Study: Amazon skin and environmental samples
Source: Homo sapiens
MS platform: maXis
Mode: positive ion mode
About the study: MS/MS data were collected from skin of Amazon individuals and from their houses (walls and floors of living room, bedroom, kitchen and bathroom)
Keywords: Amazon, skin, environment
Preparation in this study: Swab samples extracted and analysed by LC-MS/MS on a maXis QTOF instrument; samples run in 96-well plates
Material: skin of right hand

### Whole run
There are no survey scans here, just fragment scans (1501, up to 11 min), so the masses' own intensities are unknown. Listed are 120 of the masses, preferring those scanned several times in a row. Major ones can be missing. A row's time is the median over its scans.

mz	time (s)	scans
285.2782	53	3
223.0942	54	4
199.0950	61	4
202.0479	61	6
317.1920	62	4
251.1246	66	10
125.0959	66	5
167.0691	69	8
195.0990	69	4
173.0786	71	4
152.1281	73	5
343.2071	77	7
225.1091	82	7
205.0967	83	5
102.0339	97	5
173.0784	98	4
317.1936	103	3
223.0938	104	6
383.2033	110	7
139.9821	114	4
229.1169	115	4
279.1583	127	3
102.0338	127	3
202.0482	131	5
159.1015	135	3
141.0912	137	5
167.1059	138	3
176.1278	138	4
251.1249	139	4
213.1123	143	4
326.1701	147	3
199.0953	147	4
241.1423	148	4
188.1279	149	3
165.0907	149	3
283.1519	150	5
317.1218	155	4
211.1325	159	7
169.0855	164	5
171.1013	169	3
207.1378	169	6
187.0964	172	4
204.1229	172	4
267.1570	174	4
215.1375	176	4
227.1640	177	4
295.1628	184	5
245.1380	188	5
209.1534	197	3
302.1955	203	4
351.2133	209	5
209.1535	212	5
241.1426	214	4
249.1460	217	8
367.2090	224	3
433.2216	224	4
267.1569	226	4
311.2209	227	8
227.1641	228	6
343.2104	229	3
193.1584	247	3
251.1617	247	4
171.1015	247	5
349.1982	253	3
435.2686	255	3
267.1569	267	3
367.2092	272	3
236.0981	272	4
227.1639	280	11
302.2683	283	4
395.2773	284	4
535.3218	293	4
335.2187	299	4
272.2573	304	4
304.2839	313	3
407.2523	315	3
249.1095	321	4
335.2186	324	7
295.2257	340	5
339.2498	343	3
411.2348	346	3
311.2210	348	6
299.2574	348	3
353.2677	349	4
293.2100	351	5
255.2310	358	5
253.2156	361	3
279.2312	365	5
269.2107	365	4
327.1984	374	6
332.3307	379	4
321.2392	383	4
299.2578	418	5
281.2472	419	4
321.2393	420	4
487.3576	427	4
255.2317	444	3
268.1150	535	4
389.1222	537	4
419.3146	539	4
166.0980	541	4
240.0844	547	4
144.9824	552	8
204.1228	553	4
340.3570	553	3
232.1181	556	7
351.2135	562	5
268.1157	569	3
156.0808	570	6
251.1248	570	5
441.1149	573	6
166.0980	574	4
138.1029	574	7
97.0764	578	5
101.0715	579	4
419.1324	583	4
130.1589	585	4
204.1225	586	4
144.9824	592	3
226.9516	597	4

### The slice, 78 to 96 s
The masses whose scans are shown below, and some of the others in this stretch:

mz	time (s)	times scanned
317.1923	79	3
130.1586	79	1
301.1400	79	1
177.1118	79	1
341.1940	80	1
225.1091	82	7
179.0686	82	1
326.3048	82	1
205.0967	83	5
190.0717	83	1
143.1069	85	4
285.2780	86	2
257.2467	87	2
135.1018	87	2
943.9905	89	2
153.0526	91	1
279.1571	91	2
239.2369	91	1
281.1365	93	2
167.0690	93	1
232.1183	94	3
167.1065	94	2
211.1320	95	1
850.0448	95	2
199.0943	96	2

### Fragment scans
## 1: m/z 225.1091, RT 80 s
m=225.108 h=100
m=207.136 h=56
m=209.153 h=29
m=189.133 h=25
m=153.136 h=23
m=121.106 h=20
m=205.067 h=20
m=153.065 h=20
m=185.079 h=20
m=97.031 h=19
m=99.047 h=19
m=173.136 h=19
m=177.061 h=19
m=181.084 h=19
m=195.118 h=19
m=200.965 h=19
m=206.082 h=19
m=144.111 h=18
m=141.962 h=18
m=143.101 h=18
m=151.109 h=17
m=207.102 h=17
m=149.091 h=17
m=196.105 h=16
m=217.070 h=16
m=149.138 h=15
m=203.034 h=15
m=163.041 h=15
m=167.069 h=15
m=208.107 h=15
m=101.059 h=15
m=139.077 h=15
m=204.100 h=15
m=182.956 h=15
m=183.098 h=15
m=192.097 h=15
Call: Precursor loses HCl to 189.133, C2H2O to 183.098, C2H2O3 to 151.109. Small ions: 149.091 C5H13N2O3+. No formula scored well. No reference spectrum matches.

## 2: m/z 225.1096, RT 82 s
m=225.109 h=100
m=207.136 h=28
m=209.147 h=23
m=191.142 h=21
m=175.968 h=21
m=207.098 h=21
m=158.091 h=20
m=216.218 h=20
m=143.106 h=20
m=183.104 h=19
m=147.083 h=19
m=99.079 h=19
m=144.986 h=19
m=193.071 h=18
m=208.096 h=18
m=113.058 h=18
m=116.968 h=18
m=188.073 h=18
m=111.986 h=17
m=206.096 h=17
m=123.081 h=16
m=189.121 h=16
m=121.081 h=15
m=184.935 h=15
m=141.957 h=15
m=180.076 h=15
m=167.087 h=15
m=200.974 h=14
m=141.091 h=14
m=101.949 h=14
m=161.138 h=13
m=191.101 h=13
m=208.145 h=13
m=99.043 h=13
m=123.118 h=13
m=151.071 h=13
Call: Possibly a dimer of the ion at 113.058. Precursor loses H2O to 207.098. Small ions: 141.091 C8H13O2+. No formula scored well. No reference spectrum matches.

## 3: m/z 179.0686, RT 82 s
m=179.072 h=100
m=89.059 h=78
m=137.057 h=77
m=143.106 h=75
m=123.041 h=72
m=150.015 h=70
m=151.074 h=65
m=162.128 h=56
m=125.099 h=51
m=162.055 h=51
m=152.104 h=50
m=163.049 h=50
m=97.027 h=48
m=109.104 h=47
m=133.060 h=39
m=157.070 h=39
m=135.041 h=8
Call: Precursor loses CO to 151.074. Small ions: 89.059 C4H9O2+. Often a marker: 89.059 (polyethylene glycol unit); isomers are possible. No formula scored well. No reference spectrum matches.

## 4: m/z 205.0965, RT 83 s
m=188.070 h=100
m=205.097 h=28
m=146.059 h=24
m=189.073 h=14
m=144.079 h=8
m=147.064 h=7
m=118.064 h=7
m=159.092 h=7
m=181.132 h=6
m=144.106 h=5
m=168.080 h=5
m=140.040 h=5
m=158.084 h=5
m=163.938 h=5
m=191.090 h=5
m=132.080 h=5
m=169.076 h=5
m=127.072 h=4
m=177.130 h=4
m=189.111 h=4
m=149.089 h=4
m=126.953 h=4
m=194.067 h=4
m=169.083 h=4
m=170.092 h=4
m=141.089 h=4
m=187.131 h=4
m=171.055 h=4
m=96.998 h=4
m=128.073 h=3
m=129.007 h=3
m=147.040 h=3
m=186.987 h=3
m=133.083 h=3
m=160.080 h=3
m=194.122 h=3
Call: [M+H]+ of C11H12N2O2, probably Tryptophan, NC(Cc1c[nH]c2ccccc12)C(=O)O. Estimated probability 0.86.
Ranked candidates for C11H12N2O2 [M+H]+:
Tryptophan, NC(Cc1c[nH]c2ccccc12)C(=O)O 0.86
other 0.14
Annotated peaks:
m/z 146.059 C9H8NO+ (loss of C2H5NO)
m/z 159.092 C10H11N2+ tryptophan immonium
m/z 169.076 C11H9N2+ (loss of 2 H2O)
m/z 188.070 C11H10NO2+ (loss of NH3)
m/z 205.097 precursor

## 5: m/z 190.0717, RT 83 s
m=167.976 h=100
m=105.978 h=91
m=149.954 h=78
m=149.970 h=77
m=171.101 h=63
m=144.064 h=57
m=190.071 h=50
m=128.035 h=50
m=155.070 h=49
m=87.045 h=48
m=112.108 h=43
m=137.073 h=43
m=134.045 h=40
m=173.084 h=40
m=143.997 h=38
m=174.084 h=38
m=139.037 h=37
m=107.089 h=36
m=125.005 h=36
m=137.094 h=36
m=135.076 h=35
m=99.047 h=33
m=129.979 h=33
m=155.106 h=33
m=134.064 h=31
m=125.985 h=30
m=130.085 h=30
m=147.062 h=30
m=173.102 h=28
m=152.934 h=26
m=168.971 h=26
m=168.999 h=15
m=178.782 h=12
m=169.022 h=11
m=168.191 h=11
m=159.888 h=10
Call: Best ion formula, uncertain: C7H12NO5+. Some main peaks are unassigned, so the spectrum may be mixed.

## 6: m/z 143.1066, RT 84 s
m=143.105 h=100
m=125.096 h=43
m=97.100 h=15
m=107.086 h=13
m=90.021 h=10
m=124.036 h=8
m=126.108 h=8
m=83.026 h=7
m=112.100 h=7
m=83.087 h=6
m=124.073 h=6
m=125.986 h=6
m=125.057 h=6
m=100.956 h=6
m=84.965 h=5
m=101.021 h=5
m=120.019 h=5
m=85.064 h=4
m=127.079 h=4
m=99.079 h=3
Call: The ion is C8H15O2+.

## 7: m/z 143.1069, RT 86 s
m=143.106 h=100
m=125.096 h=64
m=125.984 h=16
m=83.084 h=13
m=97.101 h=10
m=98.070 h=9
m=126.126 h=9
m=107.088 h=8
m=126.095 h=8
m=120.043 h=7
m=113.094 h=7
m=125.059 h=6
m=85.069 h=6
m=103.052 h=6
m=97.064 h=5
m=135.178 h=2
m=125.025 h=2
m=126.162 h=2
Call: The ion is C8H15O2+. A better scan would help confirm this.

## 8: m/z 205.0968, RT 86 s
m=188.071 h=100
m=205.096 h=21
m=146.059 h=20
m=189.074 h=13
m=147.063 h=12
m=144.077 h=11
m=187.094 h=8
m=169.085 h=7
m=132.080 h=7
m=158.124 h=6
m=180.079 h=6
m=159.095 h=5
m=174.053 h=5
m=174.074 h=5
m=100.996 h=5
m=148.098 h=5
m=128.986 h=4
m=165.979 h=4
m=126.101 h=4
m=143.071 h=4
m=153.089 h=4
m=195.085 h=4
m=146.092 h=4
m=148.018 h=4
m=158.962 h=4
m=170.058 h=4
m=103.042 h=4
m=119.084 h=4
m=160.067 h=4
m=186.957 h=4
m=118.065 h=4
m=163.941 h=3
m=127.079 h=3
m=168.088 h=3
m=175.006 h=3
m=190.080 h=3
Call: C11H13N2O2+; most likely C11H12N2O2 as [M+H]+. No structure assigned. Estimated probability 0.90.
Ranked candidates for C11H12N2O2 [M+H]+:
Tryptophan, NC(Cc1c[nH]c2ccccc12)C(=O)O 0.24
2-(1H-indol-3-ylmethylamino)acetic acid, O=C(O)CNCc1c[nH]c2ccccc12 0.04
other 0.72
Annotated peaks:
m/z 146.059 C9H8NO+ (loss of C2H5NO)
m/z 188.071 C11H10NO2+ (loss of NH3)
m/z 205.096 precursor

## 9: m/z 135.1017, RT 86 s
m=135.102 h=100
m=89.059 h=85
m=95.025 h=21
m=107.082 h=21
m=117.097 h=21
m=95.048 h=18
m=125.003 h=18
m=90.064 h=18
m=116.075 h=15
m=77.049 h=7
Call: C6H15O3+; most likely C6H14O3 as [M+H]+. No structure assigned.

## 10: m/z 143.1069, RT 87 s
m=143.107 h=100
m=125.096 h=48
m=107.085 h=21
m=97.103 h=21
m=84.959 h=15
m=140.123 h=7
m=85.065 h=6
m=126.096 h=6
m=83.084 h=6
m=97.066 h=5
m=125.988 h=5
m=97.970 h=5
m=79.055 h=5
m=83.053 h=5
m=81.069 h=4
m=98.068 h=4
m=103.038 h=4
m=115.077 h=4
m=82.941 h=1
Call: The ion is C8H15O2+. A better scan would help confirm this. Estimated probability 0.98.
Ranked candidates for C8H14O2 [M+H]+:
CCCC1CCCC(=O)O1 0.16
4,4-dimethyloxepan-2-one, CC1(C)CCCOC(=O)C1 0.09
gamma-Octanolactone, CCCCC1CCC(=O)O1 0.09
other 0.66
Annotated peaks:
m/z 79.055 C6H7+
m/z 81.069 C6H9+ (loss of C2H6O2)
m/z 85.065 C5H9O+ (loss of C3H6O)
m/z 97.066 C6H9O+ (loss of C2H6O)
m/z 107.085 C8H11+ (loss of 2 H2O)
m/z 125.096 C8H13O+ (loss of H2O)
m/z 143.107 precursor

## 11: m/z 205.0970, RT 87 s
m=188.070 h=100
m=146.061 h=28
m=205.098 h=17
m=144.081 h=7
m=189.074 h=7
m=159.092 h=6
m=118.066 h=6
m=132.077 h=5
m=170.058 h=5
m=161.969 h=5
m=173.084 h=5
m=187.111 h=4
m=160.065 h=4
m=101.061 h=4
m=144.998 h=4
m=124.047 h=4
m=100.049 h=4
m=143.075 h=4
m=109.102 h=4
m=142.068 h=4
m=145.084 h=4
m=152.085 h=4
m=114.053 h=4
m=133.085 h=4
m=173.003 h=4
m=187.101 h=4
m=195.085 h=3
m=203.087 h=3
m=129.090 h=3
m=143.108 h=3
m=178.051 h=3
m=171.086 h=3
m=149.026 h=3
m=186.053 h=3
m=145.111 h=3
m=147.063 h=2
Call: C11H13N2O2+; most likely C11H12N2O2 as [M+H]+. No structure assigned. A better scan would help confirm this. Estimated probability 0.84.
Ranked candidates for C11H12N2O2 [M+H]+:
Tryptophan, NC(Cc1c[nH]c2ccccc12)C(=O)O 0.21
2-(1H-indol-3-ylmethylamino)acetic acid, O=C(O)CNCc1c[nH]c2ccccc12 0.03
other 0.76
Annotated peaks:
m/z 144.081 C10H10N+ (loss of CH3NO2)
m/z 159.092 C10H11N2+ (loss of CH2O2)
m/z 188.070 C11H10NO2+ (loss of NH3)
m/z 205.098 precursor

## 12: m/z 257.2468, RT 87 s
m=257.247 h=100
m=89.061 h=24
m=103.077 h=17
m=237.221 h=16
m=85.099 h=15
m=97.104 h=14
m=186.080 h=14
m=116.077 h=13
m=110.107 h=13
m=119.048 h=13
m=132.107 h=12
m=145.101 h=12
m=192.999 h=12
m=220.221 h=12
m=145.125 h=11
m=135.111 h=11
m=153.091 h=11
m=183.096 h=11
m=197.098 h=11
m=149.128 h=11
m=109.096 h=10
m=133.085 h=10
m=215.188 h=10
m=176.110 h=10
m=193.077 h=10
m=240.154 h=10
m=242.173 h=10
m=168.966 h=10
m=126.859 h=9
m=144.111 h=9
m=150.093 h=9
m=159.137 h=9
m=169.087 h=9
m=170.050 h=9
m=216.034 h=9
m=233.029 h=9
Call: Best ion formula, uncertain: C16H33O2+. Some main peaks are unassigned, so the spectrum may be mixed.

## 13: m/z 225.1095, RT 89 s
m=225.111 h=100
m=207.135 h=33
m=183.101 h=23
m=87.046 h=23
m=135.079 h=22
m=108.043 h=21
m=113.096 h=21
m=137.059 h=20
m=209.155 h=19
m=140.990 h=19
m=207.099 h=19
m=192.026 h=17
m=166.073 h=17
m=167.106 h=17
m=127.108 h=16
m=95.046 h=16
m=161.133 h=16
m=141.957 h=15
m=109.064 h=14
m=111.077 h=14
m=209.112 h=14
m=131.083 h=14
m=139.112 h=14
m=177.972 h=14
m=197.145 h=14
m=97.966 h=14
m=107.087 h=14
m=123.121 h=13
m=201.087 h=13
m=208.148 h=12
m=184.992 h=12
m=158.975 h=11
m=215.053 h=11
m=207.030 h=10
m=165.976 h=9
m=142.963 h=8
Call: Precursor loses H2O to 207.099. Small ions: 139.112 C9H15O+. No formula scored well. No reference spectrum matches.

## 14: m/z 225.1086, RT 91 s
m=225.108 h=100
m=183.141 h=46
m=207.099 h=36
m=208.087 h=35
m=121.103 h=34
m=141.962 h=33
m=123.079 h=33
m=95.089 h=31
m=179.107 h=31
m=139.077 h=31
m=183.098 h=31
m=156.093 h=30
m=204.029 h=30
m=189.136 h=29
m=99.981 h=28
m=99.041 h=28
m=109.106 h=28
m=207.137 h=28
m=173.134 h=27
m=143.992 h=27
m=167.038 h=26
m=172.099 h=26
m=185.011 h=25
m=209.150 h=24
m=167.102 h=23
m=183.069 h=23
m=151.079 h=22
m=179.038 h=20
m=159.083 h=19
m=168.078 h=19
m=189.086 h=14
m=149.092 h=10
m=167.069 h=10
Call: Precursor loses 2 H2O to 189.086, C2H2O to 183.098. Small ions: 149.092 C5H13N2O3+. No formula scored well. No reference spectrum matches.

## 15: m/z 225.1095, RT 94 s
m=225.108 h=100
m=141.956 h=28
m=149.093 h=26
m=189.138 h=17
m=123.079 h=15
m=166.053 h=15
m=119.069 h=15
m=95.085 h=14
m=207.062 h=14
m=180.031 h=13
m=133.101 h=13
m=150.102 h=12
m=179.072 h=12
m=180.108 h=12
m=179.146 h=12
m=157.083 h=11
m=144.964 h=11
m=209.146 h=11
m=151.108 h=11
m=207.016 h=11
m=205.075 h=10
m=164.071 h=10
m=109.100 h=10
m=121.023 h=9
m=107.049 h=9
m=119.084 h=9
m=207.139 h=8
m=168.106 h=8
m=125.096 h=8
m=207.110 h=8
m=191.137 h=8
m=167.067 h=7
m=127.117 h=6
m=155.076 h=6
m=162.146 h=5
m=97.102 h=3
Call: Best ion formula, uncertain: C10H18NaO4+. A better scan would help confirm this.

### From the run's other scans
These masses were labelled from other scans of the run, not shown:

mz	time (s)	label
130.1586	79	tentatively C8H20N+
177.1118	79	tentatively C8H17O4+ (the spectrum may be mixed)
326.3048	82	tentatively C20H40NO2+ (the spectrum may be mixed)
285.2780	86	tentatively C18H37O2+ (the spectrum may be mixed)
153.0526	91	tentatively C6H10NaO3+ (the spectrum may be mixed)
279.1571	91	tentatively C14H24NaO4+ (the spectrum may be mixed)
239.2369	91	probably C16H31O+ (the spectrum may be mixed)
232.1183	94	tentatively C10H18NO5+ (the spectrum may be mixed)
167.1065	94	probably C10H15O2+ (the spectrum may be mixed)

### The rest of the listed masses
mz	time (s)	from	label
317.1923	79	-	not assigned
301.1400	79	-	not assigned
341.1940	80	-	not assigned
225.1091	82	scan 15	tentatively C10H18NaO4+
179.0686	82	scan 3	not assigned
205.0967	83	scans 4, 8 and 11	likely Tryptophan, C11H12N2O2 [M+H]+
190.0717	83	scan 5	tentatively C7H12NO5+ (the spectrum may be mixed)
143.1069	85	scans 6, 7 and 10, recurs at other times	probably C8H15O2+ (perhaps background, or a peak's tail)
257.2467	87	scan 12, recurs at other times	tentatively C16H33O2+ (the spectrum may be mixed) (perhaps background, or a peak's tail)
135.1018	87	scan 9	probably C6H14O3 [M+H]+
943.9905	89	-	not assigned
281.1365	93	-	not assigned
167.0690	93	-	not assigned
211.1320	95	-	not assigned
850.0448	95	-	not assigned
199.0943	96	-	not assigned